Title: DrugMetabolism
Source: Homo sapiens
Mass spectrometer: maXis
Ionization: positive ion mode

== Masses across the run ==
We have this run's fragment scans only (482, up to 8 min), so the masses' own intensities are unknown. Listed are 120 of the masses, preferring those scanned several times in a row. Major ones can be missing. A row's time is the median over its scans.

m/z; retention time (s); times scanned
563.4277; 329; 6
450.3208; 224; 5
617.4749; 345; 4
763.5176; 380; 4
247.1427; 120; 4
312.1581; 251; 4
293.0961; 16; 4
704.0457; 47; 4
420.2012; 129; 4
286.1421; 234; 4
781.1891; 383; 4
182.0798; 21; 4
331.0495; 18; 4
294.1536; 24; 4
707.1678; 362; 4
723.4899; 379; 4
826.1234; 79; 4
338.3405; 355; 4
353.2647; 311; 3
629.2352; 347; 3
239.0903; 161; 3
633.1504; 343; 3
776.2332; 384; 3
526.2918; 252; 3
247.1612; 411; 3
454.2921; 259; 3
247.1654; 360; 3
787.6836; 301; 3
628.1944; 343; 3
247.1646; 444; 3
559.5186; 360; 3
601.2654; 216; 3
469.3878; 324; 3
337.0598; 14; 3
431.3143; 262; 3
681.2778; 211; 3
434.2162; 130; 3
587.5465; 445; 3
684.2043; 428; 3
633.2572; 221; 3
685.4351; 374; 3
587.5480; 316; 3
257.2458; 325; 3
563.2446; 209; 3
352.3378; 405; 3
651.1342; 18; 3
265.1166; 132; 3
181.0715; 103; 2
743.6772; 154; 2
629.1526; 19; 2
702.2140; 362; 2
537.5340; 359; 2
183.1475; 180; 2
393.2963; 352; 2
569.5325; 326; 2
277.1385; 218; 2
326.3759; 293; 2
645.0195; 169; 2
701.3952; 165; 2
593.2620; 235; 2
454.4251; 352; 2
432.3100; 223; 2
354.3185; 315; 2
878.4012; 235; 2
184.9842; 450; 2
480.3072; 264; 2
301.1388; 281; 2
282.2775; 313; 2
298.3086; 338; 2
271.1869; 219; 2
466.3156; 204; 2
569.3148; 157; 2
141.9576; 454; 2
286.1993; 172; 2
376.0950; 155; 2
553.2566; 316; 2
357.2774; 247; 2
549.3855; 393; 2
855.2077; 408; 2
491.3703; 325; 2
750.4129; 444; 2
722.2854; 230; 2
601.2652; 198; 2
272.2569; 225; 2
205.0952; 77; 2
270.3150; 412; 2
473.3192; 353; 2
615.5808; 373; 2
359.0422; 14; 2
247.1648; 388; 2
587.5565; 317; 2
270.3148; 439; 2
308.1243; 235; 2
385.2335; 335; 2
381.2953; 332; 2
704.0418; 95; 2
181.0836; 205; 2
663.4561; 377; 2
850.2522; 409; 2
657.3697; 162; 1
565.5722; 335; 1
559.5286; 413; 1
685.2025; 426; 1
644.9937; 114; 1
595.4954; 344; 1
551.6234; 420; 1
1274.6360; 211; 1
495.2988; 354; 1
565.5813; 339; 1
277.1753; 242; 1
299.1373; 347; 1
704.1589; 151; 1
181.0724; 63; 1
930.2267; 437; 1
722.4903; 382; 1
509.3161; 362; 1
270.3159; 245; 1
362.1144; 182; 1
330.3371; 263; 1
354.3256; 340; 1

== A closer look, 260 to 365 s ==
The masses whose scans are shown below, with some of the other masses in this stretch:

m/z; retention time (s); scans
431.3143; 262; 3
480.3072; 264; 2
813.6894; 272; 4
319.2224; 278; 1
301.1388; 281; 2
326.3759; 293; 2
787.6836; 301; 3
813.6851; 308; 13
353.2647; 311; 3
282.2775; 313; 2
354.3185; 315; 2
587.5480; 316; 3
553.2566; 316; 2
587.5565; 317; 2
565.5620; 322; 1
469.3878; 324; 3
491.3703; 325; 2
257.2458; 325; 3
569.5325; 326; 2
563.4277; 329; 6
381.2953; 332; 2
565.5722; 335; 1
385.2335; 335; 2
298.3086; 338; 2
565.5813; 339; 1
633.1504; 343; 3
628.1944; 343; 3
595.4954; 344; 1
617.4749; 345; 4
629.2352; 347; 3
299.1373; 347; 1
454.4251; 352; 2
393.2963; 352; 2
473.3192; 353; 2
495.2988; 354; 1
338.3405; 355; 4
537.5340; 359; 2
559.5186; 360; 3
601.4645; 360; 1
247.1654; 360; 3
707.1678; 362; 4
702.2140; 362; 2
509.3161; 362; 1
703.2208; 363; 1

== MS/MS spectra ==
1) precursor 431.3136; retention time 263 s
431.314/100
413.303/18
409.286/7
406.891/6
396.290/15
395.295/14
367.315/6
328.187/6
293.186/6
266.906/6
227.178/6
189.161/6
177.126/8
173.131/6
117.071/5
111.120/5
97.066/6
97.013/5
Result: Tentative composition C27H43O4+.

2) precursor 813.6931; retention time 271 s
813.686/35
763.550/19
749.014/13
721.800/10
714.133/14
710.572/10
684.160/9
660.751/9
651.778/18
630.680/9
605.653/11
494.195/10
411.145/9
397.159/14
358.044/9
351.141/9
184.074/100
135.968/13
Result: C47H94N2O6P+; most likely C47H93N2O6P as [M+H]+. No structure assigned. Class: Sphingolipids. This scan alone may not settle the call.
Annotated peaks: 605.653 = C42H85O+; 813.686 = C47H94N2O6P+ (precursor)

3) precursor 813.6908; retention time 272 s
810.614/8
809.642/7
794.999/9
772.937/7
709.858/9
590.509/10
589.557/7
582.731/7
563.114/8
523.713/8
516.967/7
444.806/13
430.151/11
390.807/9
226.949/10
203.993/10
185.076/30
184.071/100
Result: C47H94N2O6P+; most likely C47H93N2O6P as [M+H]+. No structure assigned. This scan alone may not settle the call.
Annotated peaks: 184.071 = C5H15NO4P+

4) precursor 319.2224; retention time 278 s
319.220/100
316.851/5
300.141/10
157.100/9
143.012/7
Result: Tentative composition C18H32NaO3+. This ion alone may not settle the call.

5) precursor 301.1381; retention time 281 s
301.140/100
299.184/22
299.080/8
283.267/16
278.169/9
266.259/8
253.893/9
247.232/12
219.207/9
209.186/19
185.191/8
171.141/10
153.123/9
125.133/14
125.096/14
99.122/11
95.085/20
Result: Tentative composition C16H22NaO4+. This scan alone may not settle the call.

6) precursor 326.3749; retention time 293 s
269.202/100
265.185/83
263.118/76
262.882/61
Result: Tentative composition C22H48N+. This scan alone may not settle the call.

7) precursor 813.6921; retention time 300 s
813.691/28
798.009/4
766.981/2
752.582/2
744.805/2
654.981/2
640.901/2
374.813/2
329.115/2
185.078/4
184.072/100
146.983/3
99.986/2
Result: C47H94N2O6P+; most likely C47H93N2O6P as [M+H]+. No structure assigned. Class: Sphingolipids. This scan alone may not settle the call.
Annotated peaks: 184.072 = C5H15NO4P+

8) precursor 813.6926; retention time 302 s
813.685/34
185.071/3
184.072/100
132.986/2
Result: C47H94N2O6P+; most likely C47H93N2O6P as [M+H]+. No structure assigned. Class: Sphingolipids. This scan alone may not settle the call.
Annotated peaks: 184.072 = C5H15NO4P+; 813.685 = C47H94N2O6P+ (precursor)

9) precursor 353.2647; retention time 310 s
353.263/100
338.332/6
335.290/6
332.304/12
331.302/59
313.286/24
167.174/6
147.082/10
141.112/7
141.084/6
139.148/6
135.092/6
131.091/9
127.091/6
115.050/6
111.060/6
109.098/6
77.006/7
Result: Tentative composition C19H38NaO4+. This ion alone may not settle the call.

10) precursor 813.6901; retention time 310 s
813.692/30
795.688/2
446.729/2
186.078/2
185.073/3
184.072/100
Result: Likely the lipid SM 42:2;O2 (C47H93N2O6P, [M+H]+). This scan alone may not settle the call.
Annotated peaks: 184.072 = C5H15NO4P+

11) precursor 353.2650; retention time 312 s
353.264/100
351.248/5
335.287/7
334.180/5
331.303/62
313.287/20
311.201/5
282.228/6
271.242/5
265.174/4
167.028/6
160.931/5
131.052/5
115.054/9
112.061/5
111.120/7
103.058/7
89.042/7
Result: Tentative composition C19H38NaO4+. This ion alone may not settle the call.

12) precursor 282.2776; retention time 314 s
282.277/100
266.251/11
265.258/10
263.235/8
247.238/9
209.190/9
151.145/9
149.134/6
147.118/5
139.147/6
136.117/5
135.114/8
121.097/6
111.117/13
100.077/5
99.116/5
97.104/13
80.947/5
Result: C18H36NO+; most likely C18H35NO as [M+H]+. No structure assigned.

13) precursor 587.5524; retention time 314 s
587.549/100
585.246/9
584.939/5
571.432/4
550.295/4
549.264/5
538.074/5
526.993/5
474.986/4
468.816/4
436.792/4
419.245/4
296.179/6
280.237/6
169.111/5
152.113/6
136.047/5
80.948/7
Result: Tentative composition C36H72N2NaO2+. This ion alone may not settle the call.

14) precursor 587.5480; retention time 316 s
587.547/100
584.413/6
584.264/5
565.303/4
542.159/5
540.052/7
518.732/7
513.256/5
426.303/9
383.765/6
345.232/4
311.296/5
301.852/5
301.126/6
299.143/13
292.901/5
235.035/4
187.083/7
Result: The ion is C36H72N2NaO2+. This ion alone may not settle the call.

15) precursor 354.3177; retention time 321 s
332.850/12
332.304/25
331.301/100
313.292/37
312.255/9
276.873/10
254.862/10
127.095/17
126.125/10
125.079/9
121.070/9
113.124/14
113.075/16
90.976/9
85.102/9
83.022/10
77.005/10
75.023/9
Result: Small ions: 85.102 C6H13+, 83.022 C3H3N2O+. Formula: undetermined. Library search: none.

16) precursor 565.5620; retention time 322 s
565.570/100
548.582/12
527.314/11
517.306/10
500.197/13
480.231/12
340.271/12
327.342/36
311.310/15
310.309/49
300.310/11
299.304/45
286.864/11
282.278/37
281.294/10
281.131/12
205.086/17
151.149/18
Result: The ion is C36H73N2O2+. This scan alone may not settle the call.

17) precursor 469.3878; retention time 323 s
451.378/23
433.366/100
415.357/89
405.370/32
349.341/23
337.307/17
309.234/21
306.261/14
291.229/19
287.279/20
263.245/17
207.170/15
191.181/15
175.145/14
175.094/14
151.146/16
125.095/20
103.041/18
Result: Tentative composition C28H53O5+.
Annotated peaks: 125.095 = C8H13O+; 151.146 = C11H19+; 175.094 = C8H15O4+; 337.307 = C22H41O2+; 405.370 = C27H49O2+ loss of CH2O2 + H2O; 415.357 = C28H47O2+ loss of 3 H2O; 433.366 = C28H49O3+ loss of 2 H2O; 451.378 = C28H51O4+ loss of H2O

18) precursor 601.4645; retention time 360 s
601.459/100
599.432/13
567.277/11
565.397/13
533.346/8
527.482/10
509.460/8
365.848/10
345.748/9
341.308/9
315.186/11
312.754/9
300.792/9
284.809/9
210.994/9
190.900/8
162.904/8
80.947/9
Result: The ion is C32H66NaO8+. This ion alone may not settle the call.

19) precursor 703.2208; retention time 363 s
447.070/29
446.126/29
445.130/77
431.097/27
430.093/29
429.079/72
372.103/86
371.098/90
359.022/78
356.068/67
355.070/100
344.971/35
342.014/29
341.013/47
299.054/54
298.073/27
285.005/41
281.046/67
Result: Reads as siloxane background ion. This scan alone may not settle the call.

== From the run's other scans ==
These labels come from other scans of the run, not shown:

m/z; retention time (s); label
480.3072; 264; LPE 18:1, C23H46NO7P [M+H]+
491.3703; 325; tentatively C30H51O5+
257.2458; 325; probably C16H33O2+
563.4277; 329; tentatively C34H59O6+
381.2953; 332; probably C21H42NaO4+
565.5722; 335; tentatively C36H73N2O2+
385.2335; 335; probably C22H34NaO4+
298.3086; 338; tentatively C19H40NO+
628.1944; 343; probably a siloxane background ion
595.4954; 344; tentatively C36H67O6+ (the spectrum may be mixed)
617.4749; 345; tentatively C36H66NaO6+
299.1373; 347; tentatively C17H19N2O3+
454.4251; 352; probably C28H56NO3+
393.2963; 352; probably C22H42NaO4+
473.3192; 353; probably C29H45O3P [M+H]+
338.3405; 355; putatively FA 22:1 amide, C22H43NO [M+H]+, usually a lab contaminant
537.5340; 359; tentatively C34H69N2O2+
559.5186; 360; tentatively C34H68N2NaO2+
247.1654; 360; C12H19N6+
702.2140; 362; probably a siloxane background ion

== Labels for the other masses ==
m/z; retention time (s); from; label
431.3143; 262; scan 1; tentatively C27H43O4+
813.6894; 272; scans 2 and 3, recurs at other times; probably C47H93N2O6P [M+H]+ (perhaps background, or a peak's tail)
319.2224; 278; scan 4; tentatively C18H32NaO3+
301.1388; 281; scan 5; tentatively C16H22NaO4+
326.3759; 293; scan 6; tentatively C22H48N+
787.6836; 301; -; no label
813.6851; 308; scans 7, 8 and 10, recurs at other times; likely SM 42:2;O2, C47H93N2O6P [M+H]+ (perhaps background, or a peak's tail)
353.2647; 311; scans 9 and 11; tentatively C19H38NaO4+
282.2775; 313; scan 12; probably C18H35NO [M+H]+
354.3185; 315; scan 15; no label
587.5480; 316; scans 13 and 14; tentatively C36H72N2NaO2+
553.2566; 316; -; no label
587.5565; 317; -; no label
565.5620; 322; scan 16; probably C36H73N2O2+
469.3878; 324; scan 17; tentatively C28H53O5+
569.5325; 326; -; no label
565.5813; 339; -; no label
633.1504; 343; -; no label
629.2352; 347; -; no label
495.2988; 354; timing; probably [M+Na]+ of the molecule that gives 473.3192 (C29H45O3P)
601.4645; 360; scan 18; probably C32H66NaO8+
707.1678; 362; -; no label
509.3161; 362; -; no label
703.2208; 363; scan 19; probably a siloxane background ion

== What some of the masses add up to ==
- At 353 s, 2 masses probably come from one molecule, C29H45O3P: 473.3192 [M+H]+ and 495.2988 [M+Na]+.